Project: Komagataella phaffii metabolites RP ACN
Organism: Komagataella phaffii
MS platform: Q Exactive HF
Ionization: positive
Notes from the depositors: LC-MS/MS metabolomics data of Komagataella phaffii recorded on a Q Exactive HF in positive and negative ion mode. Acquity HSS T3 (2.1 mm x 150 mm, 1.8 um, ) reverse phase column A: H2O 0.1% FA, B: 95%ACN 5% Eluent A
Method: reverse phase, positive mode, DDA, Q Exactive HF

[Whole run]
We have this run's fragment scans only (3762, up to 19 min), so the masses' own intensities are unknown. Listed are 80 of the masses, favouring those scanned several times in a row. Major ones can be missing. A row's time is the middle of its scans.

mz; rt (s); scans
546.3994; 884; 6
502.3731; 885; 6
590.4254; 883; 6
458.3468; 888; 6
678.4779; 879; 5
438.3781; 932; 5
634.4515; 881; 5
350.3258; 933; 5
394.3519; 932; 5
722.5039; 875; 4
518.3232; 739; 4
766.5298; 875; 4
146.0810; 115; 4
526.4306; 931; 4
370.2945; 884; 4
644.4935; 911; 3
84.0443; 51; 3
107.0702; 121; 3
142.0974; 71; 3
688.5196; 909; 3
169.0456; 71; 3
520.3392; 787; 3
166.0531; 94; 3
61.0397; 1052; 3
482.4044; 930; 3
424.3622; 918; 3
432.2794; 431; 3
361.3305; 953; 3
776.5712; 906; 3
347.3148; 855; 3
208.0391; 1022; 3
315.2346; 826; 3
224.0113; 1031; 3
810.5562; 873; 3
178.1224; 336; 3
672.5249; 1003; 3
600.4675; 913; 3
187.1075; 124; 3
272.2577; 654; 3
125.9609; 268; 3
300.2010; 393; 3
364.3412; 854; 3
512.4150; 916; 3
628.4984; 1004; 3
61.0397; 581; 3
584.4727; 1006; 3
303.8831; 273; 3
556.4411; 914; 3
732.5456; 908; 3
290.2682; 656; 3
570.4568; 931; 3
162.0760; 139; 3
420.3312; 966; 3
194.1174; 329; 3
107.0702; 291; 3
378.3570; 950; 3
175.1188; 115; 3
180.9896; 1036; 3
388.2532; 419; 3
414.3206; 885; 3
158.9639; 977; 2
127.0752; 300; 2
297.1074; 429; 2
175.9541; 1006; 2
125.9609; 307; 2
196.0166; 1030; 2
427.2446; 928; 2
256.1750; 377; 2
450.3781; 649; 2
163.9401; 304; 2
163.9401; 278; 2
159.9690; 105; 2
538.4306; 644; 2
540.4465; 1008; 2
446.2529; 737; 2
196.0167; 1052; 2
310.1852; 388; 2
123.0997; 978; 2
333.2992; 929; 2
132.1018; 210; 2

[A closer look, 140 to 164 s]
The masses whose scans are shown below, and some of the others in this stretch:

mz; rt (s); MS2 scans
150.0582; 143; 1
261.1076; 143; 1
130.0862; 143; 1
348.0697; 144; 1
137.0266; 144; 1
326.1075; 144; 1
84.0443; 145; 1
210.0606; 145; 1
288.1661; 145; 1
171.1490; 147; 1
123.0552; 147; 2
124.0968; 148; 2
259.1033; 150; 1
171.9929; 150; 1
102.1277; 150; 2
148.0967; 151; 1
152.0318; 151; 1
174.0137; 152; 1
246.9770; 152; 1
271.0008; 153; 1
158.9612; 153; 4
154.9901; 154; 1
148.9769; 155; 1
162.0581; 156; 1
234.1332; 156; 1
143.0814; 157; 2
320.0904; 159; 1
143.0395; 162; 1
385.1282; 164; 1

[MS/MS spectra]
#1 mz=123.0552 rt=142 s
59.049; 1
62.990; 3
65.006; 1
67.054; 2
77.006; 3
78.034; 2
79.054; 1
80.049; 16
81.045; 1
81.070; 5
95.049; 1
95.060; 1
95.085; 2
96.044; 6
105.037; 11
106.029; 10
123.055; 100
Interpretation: C6H6N2O, seen as [M+H]+; assigned to Nicotinamide, NC(=O)c1cccnc1. (p = 0.93). Class: Pyridines and derivatives.
Peak formulas, by exact mass: 67.054 C5H7+ (CN2O lost); 78.034 C5H4N+ (CH3NO lost); 80.049 C5H6N+ (HNCO lost); 81.045 C4H5N2+ (C2H2O lost); 95.060 C5H7N2+ (CO lost); 96.044 C5H6NO+ (HCN lost); 106.029 C6H4NO+ (NH3 lost); 123.055 precursor
Candidates for C6H6N2O [M+H]+, with the chance of each: Nicotinamide, NC(=O)c1cccnc1 (93%); other (7%)

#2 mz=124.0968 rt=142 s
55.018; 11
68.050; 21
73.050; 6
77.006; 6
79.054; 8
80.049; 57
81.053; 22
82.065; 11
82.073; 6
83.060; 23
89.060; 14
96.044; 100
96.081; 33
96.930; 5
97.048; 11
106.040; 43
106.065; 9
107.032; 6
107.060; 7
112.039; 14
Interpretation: Ion formula probably C4H14NO3+. This scan alone may not settle the call.

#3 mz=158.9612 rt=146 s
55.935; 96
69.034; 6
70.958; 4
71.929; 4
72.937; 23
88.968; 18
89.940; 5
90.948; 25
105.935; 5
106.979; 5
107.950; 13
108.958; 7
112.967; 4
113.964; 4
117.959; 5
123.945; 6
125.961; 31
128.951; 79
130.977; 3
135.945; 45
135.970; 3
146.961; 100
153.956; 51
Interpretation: Likely inorganic or metal-containing ion. (p = 0.80)

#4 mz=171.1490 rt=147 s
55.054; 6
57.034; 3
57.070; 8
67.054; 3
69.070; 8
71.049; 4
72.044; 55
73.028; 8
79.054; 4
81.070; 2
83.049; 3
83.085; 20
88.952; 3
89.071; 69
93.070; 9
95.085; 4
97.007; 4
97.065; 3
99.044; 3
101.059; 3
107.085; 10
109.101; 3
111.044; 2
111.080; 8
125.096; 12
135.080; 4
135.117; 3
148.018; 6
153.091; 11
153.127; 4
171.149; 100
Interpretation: C9H19N2O+; most likely C9H18N2O as [M+H]+. No structure assigned. (p = 0.87).
Peak formulas, by exact mass: 55.054 C4H7+ (C5H12N2O lost); 57.034 C3H5O+ (C6H14N2 lost); 57.070 C4H9+ (C5H10N2O lost); 69.070 C5H9+ (C4H10N2O lost); 71.049 C4H7O+ (C5H12N2 lost); 72.044 C3H6NO+ (C6H13N lost); 79.054 C6H7+; 83.049 C5H7O+ (C4H12N2 lost); 83.085 C6H11+ (C3H8N2O lost); 89.071 C3H9N2O+ (C6H10 lost); 93.070 C7H9+; 95.085 C7H11+ (C2H8N2O lost); 97.065 C6H9O+ (C3H10N2 lost); 107.085 C8H11+; 109.101 C8H13+ (CH6N2O lost); 111.080 C7H11O+ (C2H8N2 lost); 125.096 C8H13O+ (CH6N2 lost); 171.149 precursor
Candidates for C9H18N2O [M+H]+, with the chance of each: 3-Cyclohexyl-1,1-dimethylurea, CN(C)C(=O)NC1CCCCC1 (23%); other (77%)

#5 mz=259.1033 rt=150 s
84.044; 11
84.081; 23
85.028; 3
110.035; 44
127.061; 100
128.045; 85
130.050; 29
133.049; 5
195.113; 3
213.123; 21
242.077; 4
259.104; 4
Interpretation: Tentative: Acadesine (C9H14N4O5, [M+H]+), NC(=O)c1ncn(C2OC(CO)C(O)C2O)c1N, or a close isomer. Compound class: Imidazole ribonucleosides and ribonucleotides.
Peak formulas, by exact mass: 85.028 C4H5O2+ (C5H10N4O3 lost); 110.035 C4H4N3O+ (C5H11NO4 lost); 127.061 C4H7N4O+ (C5H8O4 lost); 128.045 C4H6N3O2+ (C5H9NO3 lost); 133.049 C5H9O4+ (C4H6N4O lost); 242.077 C9H12N3O5+ (NH3 lost); 259.104 precursor

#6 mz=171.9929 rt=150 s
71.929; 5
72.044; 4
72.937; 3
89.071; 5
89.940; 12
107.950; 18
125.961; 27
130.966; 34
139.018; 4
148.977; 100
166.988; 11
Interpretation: Likely inorganic or metal-containing ion. (p = 0.80)

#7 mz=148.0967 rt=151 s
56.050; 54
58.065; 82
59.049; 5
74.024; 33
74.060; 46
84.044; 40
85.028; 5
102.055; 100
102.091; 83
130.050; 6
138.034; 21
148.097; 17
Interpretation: Composition C6H14NO3+; not identified further. (p = 1.00). Class: Carboxylic acids and derivatives.
Peak formulas, by exact mass: 56.050 C3H6N+ (C3H8O3 lost); 58.065 C3H8N+ (C3H6O3 lost); 59.049 C3H7O+ (C3H7NO2 lost); 74.024 C2H4NO2+ (C4H10O lost); 74.060 C3H8NO+ (C3H6O2 lost); 84.044 C4H6NO+; 85.028 C4H5O2+; 102.055 C4H8NO2+ (C2H6O lost); 102.091 C5H12NO+ (CH2O2 lost); 148.097 precursor

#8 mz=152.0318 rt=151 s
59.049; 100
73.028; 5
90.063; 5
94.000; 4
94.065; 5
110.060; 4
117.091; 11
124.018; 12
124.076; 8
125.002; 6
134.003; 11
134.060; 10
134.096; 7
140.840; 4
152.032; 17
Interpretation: Composition C5H7NNaO3+; not identified further. (p = 0.92). Class: Carboxylic acids and derivatives. This ion alone may not settle the call.
Peak formulas, by exact mass: 59.049 C3H7O+ (C2NNaO2 lost); 73.028 C3H5O2+ (C2H2NNaO lost); 152.032 precursor

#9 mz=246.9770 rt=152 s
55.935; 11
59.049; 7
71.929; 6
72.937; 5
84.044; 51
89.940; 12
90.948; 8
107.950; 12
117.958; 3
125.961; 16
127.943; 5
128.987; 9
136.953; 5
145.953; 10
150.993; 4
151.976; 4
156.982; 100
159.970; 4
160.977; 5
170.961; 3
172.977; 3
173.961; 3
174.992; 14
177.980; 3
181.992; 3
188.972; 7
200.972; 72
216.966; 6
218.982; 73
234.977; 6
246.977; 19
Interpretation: Likely inorganic or metal-containing ion. (p = 0.80)

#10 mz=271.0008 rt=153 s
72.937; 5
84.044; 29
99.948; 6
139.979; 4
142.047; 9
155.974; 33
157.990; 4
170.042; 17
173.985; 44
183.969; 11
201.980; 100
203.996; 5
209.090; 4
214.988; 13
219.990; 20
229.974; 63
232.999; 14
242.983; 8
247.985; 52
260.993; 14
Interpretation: Likely inorganic or metal-containing ion. (p = 0.80)

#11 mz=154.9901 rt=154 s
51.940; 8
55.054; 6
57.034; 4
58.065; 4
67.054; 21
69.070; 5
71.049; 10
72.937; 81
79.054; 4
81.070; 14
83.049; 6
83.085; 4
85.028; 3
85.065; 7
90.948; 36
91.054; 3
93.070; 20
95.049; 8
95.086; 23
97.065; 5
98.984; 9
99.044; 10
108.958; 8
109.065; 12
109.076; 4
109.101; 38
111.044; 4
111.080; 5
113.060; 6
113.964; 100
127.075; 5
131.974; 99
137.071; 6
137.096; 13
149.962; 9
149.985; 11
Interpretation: Likely iron adduct ion: FeC4H7N2O+. (p = 0.95)

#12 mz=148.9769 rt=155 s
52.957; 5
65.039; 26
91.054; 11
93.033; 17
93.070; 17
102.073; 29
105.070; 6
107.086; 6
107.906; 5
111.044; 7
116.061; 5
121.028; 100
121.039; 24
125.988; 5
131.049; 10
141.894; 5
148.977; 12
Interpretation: No confident match or formula.

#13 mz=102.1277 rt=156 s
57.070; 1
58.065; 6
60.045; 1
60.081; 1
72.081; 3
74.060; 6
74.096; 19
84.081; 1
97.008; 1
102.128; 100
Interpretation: C6H16N+; most likely C6H15N as [M+H]+. No structure assigned. (p = 0.89). Class: Organonitrogen compounds.
Peak formulas, by exact mass: 57.070 C4H9+ (C2H7N lost); 58.065 C3H8N+ (C3H8 lost); 60.081 C3H10N+ (C3H6 lost); 72.081 C4H10N+ (C2H6 lost); 74.096 C4H12N+ (C2H4 lost); 102.128 precursor
Candidates for C6H15N [M+H]+, with the chance of each: Triethylamine, CCN(CC)CC (50%); other (50%)

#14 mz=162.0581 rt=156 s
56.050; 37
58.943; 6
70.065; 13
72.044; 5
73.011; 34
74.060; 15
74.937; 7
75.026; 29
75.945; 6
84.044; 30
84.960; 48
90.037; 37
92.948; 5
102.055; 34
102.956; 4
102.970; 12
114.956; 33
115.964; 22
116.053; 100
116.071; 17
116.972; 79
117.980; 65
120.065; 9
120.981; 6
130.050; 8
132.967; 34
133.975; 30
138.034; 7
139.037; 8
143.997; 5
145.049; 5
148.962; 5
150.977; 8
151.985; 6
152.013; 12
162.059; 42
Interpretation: Ion formula probably C6H12NO2S+. (p = 0.63).
Peak formulas, by exact mass: 56.050 C3H6N+ (C3H6O2S lost); 70.065 C4H8N+ (C2H4O2S lost); 72.044 C3H6NO+ (C3H6OS lost); 73.011 C3H5S+ (C3H7NO2 lost); 74.060 C3H8NO+ (C3H4OS lost); 75.026 C3H7S+ (C3H5NO2 lost); 84.044 C4H6NO+ (C2H6OS lost); 90.037 C3H8NS+ (C3H4O2 lost); 102.055 C4H8NO2+ (C2H4S lost); 116.053 C5H10NS+ (CH2O2 lost); 116.071 C5H10NO2+ (CH2S lost); 162.059 precursor

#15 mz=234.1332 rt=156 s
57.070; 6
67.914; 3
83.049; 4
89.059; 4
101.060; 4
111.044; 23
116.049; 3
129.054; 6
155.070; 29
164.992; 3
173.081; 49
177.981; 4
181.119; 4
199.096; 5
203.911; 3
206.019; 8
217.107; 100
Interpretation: Composition C10H20NO5+; not identified further. (p = 1.00).
Peak formulas, by exact mass: 57.070 C4H9+ (C6H11NO5 lost); 83.049 C5H7O+ (C5H13NO4 lost); 89.059 C4H9O2+ (C6H11NO3 lost); 101.060 C5H9O2+ (C5H11NO3 lost); 111.044 C6H7O2+; 129.054 C6H9O3+ (C4H11NO2 lost); 155.070 C8H11O3+; 173.081 C8H13O4+ (C2H7NO lost); 199.096 C10H15O4+ (H2O + NH3 lost); 217.107 C10H17O5+ (NH3 lost)

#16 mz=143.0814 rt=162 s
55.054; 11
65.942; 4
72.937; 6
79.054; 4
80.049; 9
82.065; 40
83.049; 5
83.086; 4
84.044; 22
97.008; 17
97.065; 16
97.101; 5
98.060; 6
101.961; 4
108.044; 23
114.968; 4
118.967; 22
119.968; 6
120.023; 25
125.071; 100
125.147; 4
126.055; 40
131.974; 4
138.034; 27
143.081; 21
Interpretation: C6H11N2O2+; most likely C6H10N2O2 as [M+H]+. No structure assigned. (p = 0.71).
Peak formulas, by exact mass: 55.054 C4H7+ (C2H4N2O2 lost); 80.049 C5H6N+ (CH5NO2 lost); 82.065 C5H8N+ (CH3NO2 lost); 83.049 C5H7O+ (CH4N2O lost); 84.044 C4H6NO+ (C2H5NO lost); 98.060 C5H8NO+ (CH3NO lost); 108.044 C6H6NO+ (H2O + NH3 lost); 125.071 C6H9N2O+ (H2O lost); 126.055 C6H8NO2+ (NH3 lost); 143.081 precursor

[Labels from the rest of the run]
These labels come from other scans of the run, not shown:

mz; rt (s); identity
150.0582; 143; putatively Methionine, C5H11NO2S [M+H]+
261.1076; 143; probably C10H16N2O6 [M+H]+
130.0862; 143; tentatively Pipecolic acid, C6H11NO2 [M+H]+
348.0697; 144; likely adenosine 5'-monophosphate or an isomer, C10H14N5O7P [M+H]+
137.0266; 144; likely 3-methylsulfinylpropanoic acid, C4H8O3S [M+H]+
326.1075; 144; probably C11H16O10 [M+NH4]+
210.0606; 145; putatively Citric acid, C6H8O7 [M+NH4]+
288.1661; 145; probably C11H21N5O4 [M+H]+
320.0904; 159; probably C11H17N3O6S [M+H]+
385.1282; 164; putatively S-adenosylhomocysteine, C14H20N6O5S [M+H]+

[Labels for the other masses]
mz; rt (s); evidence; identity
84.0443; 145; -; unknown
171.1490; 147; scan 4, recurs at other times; probably C9H18N2O [M+H]+ (perhaps background, or a peak's tail)
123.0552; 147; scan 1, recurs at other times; Nicotinamide, C6H6N2O [M+H]+ (perhaps background, or a peak's tail)
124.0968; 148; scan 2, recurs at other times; tentatively C4H14NO3+ (perhaps background, or a peak's tail)
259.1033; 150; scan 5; tentatively Acadesine or an isomer, C9H14N4O5 [M+H]+
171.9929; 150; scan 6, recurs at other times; probably an inorganic or metal-containing ion (perhaps background, or a peak's tail)
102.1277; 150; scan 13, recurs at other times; probably C6H15N [M+H]+ (perhaps background, or a peak's tail)
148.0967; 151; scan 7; C6H14NO3+
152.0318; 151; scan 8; probably C5H7NNaO3+
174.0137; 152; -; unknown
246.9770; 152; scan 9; probably an inorganic or metal-containing ion
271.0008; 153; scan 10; probably an inorganic or metal-containing ion
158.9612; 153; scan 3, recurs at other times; probably an inorganic or metal-containing ion (perhaps background, or a peak's tail)
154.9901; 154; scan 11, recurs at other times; probably an iron adduct ion (perhaps background, or a peak's tail)
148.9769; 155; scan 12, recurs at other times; unknown (perhaps background, or a peak's tail)
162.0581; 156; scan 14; tentatively C6H12NO2S+
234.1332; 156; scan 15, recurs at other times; C10H20NO5+ (perhaps background, or a peak's tail)
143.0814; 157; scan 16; probably C6H10N2O2 [M+H]+
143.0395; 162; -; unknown